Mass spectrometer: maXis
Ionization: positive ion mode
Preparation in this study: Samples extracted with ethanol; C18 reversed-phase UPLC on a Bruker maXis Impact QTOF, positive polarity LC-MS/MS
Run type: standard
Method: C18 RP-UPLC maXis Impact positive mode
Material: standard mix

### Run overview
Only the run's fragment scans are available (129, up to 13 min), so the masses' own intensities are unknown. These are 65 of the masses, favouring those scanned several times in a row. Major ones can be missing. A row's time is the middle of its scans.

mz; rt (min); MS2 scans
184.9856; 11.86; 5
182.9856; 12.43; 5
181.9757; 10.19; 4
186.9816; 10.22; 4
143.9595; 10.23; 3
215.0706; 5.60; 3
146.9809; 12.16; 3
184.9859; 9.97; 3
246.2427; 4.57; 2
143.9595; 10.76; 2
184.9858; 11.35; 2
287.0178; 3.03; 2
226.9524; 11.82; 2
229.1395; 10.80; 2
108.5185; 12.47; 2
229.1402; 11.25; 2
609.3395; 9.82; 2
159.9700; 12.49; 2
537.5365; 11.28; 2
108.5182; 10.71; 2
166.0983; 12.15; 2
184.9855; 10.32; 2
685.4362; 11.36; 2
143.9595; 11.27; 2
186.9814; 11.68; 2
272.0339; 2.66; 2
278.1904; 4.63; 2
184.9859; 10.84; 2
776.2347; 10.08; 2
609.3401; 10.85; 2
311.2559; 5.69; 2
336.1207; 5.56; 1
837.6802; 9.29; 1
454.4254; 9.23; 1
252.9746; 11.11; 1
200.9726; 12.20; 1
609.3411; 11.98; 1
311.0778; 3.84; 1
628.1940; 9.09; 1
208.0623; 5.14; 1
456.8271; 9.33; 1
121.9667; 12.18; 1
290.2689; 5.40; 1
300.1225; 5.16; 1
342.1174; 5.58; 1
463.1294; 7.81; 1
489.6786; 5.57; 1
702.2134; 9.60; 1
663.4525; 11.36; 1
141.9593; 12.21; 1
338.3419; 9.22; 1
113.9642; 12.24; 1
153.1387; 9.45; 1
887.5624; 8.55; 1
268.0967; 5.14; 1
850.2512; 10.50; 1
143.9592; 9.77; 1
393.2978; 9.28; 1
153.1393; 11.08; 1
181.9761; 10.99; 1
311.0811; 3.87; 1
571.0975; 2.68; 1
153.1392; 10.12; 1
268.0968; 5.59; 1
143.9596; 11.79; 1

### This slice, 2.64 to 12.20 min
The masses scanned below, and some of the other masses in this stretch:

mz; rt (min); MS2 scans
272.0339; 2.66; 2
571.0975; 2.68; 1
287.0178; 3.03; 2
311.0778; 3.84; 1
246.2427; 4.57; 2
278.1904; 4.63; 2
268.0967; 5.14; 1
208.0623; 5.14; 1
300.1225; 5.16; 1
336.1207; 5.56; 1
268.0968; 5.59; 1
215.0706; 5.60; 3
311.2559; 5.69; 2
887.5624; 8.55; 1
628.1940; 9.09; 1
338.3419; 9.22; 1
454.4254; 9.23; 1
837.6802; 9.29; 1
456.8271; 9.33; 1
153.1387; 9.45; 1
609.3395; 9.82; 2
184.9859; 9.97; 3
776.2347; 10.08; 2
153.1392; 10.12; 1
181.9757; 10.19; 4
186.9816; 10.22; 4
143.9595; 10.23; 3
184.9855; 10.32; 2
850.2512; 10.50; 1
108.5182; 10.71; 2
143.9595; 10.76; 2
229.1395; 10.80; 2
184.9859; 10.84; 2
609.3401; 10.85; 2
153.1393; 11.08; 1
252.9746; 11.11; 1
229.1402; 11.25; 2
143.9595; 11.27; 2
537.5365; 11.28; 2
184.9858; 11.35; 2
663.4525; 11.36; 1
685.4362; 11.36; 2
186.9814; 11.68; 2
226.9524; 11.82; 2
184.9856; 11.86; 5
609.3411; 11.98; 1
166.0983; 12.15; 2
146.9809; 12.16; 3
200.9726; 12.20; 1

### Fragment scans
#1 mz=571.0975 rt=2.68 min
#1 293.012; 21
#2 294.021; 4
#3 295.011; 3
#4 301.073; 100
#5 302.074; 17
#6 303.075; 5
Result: Ranked ion formulas (unconfirmed): C23H23O17+ 0.31. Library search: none.

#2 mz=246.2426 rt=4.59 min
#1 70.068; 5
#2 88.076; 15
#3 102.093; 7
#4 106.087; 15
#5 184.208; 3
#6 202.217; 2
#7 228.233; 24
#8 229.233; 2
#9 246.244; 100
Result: Composition C14H32NO2+; not identified further. Confidence 1.00. Class: Fatty Acyls.
Peak formulas, by exact mass:
184.208: C12H26N+ (C2H6O2 lost)
202.217: C12H28NO+ (C2H4O lost)
228.233: C14H30NO+ (H2O lost)
246.244: C14H32NO2+ (precursor)

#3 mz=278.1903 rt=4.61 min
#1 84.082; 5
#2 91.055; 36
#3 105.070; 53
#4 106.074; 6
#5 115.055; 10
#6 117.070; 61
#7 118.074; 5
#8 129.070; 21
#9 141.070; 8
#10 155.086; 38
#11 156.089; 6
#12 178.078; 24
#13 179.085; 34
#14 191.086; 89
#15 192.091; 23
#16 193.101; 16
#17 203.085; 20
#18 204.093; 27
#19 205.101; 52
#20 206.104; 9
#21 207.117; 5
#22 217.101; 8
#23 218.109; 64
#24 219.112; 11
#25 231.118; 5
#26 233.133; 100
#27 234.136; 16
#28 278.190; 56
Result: Neutral formula C20H23N ([M+H]+); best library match Amitriptyline, SMILES CN(C)CCC=C1c2ccccc2CCc2ccccc21. Class: Dibenzocycloheptenes.
Peak formulas, by exact mass:
84.082: C5H10N+
91.055: C7H7+ benzyl/tropylium
105.070: C8H9+
115.055: C9H7+
117.070: C9H9+
129.070: C10H9+
141.070: C11H9+
155.086: C12H11+
179.085: C14H11+ (C6H13N lost)
191.086: C15H11+ (C5H13N lost)
193.101: C15H13+ (C5H11N lost)
205.101: C16H13+ (C4H11N lost)
207.117: C16H15+ (C4H9N lost)
233.133: C18H17+ (C2H7N lost)
278.190: C20H24N+ (precursor)

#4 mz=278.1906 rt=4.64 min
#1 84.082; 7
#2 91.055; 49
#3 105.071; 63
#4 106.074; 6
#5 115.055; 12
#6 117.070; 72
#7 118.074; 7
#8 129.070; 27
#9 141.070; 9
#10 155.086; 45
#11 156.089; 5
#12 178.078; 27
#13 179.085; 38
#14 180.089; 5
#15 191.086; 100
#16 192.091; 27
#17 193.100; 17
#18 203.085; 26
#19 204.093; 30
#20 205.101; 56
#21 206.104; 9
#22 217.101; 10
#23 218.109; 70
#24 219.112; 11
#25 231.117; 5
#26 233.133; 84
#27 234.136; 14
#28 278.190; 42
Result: [M+H]+, C20H23N, CN(C)CCC=C1c2ccccc2CCc2ccccc21, Amitriptyline [level 2]. Class: Dibenzocycloheptenes.
Peak formulas, by exact mass:
84.082: C5H10N+
91.055: C7H7+ benzyl/tropylium
105.071: C8H9+
115.055: C9H7+
117.070: C9H9+
129.070: C10H9+
141.070: C11H9+
155.086: C12H11+
179.085: C14H11+ (C6H13N lost)
191.086: C15H11+ (C5H13N lost)
193.100: C15H13+ (C5H11N lost)
205.101: C16H13+ (C4H11N lost)
233.133: C18H17+ (C2H7N lost)
278.190: C20H24N+ (precursor)

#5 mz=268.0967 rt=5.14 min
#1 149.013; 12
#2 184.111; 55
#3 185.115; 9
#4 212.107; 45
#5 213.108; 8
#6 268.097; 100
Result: Composition C16H14NO3+; not identified further. Confidence 0.96. Class: Coumarins and derivatives.
Peak formulas, by exact mass:
184.111: C13H14N+ (C3O3 lost)
212.107: C14H14NO+ (C2O2 lost)
268.097: C16H14NO3+ (precursor)

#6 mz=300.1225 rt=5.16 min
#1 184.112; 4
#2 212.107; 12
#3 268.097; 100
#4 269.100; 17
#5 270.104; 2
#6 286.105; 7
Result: Ion C17H18NO4+, likely [M+H]+ of C17H17NO4; structure open. Confidence 1.00. Class: Coumarins and derivatives.
Peak formulas, by exact mass:
184.112: C13H14N+
212.107: C14H14NO+ (C3H4O3 lost)
268.097: C16H14NO3+ (CH4O lost)
286.105: C16H16NO4+ (CH2 lost)
Ranked candidates for C17H17NO4 [M+H]+:
COC(=O)c1cc2cc3c4c(c2oc1=O)CCCN4CCC3 (in silico): 20%
not listed: 80%

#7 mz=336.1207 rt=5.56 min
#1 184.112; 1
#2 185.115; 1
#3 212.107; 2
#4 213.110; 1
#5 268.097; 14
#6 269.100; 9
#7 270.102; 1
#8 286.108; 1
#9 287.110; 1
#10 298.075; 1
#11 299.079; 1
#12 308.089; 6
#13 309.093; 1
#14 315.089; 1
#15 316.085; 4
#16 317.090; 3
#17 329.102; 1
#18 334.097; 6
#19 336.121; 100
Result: Best structure, with high confidence: Coumarin 314, CCOC(=O)c1cc2cc3c4c(c2oc1=O)CCCN4CCC3 (C18H19NO4, [M+Na]+). Confidence 0.93. Class: Coumarins and derivatives.
Peak formulas, by exact mass:
308.089: C16H15NNaO4+ (C2H4 lost)
336.121: C18H19NNaO4+ (precursor)
Ranked candidates for C18H19NO4 [M+Na]+:
Coumarin 314, CCOC(=O)c1cc2cc3c4c(c2oc1=O)CCCN4CCC3: 93%
not listed: 7%

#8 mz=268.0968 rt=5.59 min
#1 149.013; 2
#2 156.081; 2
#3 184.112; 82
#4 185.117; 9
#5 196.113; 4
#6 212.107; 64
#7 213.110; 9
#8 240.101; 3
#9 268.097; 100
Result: Composition C16H14NO3+; not identified further. Confidence 0.99. Class: Coumarins and derivatives.
Peak formulas, by exact mass:
184.112: C13H14N+ (C3O3 lost)
196.113: C14H14N+ (C2O3 lost)
212.107: C14H14NO+ (C2O2 lost)
268.097: C16H14NO3+ (precursor)

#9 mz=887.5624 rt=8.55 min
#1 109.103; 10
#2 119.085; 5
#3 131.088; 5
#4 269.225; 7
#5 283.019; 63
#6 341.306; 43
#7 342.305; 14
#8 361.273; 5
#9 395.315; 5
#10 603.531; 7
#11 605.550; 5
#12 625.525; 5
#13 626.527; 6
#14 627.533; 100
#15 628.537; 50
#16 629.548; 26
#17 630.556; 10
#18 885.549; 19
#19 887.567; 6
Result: Ion C47H84O13P+, likely [M+H]+ of C47H83O13P; structure open. Confidence 0.90. Class: Glycerophospholipids.
Peak formulas, by exact mass:
109.103: C8H13+
119.085: C9H11+
269.225: C20H29+
341.306: C21H41O3+
361.273: C23H37O3+
395.315: C24H43O4+
887.567: C47H84O13P+ (precursor)

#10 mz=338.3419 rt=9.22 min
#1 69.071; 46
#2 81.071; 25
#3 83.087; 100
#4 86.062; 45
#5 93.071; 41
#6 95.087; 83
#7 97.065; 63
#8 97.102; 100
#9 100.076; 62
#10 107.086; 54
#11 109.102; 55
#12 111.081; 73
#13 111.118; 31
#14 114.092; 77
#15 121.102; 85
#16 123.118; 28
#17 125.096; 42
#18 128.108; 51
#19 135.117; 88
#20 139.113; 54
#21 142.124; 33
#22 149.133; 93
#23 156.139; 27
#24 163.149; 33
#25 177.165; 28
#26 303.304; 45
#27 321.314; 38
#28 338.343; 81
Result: FA 22:1 amide, C22H43NO, [M+H]+ (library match). (fatty acid amide).
Peak formulas, by exact mass:
69.071: C5H9+
81.071: C6H9+
83.087: C6H11+
86.062: C4H8NO+
93.071: C7H9+
95.087: C7H11+
97.065: C6H9O+
97.102: C7H13+
100.076: C5H10NO+
107.086: C8H11+
109.102: C8H13+
111.081: C7H11O+
111.118: C8H15+
114.092: C6H12NO+
121.102: C9H13+
123.118: C9H15+
125.096: C8H13O+
128.108: C7H14NO+
135.117: C10H15+
139.113: C9H15O+
142.124: C8H16NO+
149.133: C11H17+
156.139: C9H18NO+
163.149: C12H19+
177.165: C13H21+
303.304: C22H39+ (H2O + NH3 lost)
321.314: C22H41O+ (NH3 lost)
338.343: C22H44NO+ (precursor)

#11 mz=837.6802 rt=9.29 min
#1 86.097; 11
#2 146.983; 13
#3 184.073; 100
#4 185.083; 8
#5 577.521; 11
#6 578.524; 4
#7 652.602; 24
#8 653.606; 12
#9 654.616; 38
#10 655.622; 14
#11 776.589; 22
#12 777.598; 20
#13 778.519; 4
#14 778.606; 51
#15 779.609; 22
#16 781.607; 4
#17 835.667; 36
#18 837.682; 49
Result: Best ion formula, uncertain: C47H95N2NaO6P+. Confidence 0.74.
Peak formulas, by exact mass:
86.097: C5H12N+
778.606: C44H86NNaO6P+ (C3H9N lost)
837.682: C47H95N2NaO6P+ (precursor)

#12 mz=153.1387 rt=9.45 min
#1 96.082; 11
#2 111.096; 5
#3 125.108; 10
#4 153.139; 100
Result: Composition C9H17N2+; not identified further. Confidence 1.00. Class: Azepanes.
Peak formulas, by exact mass:
96.082: C6H10N+ (C3H7N lost)
125.108: C7H13N2+ (C2H4 lost)
153.139: C9H17N2+ (precursor)

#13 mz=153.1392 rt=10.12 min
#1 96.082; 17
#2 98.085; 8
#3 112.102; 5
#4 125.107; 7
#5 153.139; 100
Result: Composition C9H17N2+; not identified further. Confidence 1.00. Class: Azepanes.
Peak formulas, by exact mass:
96.082: C6H10N+ (C3H7N lost)
125.107: C7H13N2+ (C2H4 lost)
153.139: C9H17N2+ (precursor)

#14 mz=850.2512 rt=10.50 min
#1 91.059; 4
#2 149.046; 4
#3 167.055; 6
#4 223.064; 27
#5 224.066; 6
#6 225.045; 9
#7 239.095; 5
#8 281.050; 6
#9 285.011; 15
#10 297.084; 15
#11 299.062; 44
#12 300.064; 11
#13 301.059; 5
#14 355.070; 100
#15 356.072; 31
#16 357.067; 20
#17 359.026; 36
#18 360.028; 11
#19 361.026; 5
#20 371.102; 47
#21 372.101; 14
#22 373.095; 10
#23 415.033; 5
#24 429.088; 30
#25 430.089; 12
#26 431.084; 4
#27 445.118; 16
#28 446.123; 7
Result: Likely siloxane background ion. Confidence 0.95.

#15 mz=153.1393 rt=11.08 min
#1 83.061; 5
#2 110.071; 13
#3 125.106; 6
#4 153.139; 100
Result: Composition C9H17N2+; not identified further.

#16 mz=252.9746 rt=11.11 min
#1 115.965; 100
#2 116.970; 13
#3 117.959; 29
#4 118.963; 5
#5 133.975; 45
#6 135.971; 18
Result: Likely inorganic or metal-containing ion. Confidence 0.80.

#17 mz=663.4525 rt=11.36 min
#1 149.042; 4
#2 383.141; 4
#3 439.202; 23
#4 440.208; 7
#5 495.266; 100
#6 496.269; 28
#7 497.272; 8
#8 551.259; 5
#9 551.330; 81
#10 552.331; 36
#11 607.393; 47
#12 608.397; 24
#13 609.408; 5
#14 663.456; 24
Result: Level 2: Tris(2,4-di-tert-butylphenyl)phosphate | C42H63O4P | [M+H]+ | CC(C)(C)c1ccc(OP(=O)(Oc2ccc(C(C)(C)C)cc2C(C)(C)C)Oc2ccc(C(C)(C)C)cc2C(C)(C)C)c(C(C)(C)C)c1. Class: Organic acids and derivatives / Organic phosphoric acids and derivatives.
Peak formulas, by exact mass:
383.141: C22H24O4P+
439.202: C26H32O4P+
495.266: C30H40O4P+
551.330: C34H48O4P+
607.393: C38H56O4P+ (C4H8 lost)
663.456: C42H64O4P+ (precursor)

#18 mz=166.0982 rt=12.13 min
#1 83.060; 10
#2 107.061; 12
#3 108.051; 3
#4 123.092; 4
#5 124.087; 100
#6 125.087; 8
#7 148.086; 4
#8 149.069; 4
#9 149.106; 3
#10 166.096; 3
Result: Ion C8H12N3O+, likely [M+H]+ of C8H11N3O; structure open. Confidence 0.96. Class: Organonitrogen compounds.
Peak formulas, by exact mass:
83.060: C4H7N2+ (C4H5NO lost)
107.061: C6H7N2+ (C2H5NO lost)
123.092: C7H11N2+ (HNCO lost)
124.087: C6H10N3+ (C2H2O lost)
148.086: C8H10N3+ (H2O lost)
166.096: C8H12N3O+ (precursor)
Ranked candidates for C8H11N3O [M+H]+:
N-(4,6-dimethylpyrimidin-2-yl)acetamide, CC(=O)Nc1nc(C)cc(C)n1: 5%
N-(2,5-dimethylpyrimidin-4-yl)acetamide, CC(=O)Nc1nc(C)ncc1C (in silico): 5%
not listed: 90%

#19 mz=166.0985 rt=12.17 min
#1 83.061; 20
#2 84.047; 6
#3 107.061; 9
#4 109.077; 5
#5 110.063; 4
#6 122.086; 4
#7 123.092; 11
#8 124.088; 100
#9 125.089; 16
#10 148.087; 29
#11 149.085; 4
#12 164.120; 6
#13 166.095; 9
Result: Ion C8H12N3O+, likely [M+H]+ of C8H11N3O; structure open. Confidence 0.93. Class: Organonitrogen compounds.
Peak formulas, by exact mass:
83.061: C4H7N2+ (C4H5NO lost)
107.061: C6H7N2+ (C2H5NO lost)
109.077: C6H9N2+ (C2H3NO lost)
123.092: C7H11N2+ (HNCO lost)
124.088: C6H10N3+ (C2H2O lost)
148.087: C8H10N3+ (H2O lost)
Ranked candidates for C8H11N3O [M+H]+:
N-(4,6-dimethylpyrimidin-2-yl)acetamide, CC(=O)Nc1nc(C)cc(C)n1: 5%
N-(2,5-dimethylpyrimidin-4-yl)acetamide, CC(=O)Nc1nc(C)ncc1C (in silico): 5%
not listed: 90%

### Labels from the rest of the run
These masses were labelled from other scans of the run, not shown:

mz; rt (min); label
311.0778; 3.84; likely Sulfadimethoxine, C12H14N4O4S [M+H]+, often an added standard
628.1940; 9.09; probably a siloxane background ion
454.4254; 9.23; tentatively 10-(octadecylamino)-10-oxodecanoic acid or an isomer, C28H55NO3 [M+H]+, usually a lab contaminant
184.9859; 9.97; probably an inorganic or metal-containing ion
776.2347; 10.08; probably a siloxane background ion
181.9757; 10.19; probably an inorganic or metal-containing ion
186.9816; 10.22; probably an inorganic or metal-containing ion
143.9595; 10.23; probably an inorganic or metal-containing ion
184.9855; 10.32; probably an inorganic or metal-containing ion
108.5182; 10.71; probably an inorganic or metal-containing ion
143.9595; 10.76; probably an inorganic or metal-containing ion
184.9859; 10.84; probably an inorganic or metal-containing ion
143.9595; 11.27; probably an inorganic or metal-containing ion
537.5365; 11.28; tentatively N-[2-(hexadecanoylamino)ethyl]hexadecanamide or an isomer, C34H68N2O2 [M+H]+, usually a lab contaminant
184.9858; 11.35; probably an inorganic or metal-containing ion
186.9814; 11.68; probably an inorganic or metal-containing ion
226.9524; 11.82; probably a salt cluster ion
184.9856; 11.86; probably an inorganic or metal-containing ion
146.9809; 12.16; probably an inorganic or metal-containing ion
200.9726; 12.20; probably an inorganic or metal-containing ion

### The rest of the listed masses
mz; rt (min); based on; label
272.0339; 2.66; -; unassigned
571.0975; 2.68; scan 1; unassigned
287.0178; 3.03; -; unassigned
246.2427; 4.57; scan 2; C14H32NO2+
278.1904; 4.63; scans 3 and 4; putatively Amitriptyline, C20H23N [M+H]+
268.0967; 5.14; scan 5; C16H14NO3+
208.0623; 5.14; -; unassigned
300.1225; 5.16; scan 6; probably C17H17NO4 [M+H]+
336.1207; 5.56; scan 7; Coumarin 314, C18H19NO4 [M+Na]+, usually a lab contaminant
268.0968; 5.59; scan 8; C16H14NO3+
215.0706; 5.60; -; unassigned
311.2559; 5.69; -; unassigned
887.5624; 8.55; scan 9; probably C47H83O13P [M+H]+
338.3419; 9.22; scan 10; putatively FA 22:1 amide, C22H43NO [M+H]+, usually a lab contaminant
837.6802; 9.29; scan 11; tentatively C47H95N2NaO6P+
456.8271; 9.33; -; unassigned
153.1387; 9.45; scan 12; C9H17N2+
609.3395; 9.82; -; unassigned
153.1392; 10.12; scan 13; C9H17N2+
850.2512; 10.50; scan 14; probably a siloxane background ion
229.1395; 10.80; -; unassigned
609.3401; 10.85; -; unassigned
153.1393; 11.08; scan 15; probably C9H17N2+
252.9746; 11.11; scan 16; probably an inorganic or metal-containing ion
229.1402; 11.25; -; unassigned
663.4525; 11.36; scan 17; putatively Tris(2,4-di-tert-butylphenyl)phosphate, C42H63O4P [M+H]+, usually a lab contaminant
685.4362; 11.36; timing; probably [M+Na]+ of the molecule that gives 663.4525 (putatively Tris(2,4-di-tert-butylphenyl)phosphate), usually a lab contaminant
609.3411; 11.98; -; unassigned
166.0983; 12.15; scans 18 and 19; probably C8H11N3O [M+H]+

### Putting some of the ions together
- At 11.36 min, 2 masses probably come from one molecule, putatively Tris(2,4-di-tert-butylphenyl)phosphate (C42H63O4P), usually a lab contaminant: 663.4525 [M+H]+ and 685.4362 [M+Na]+.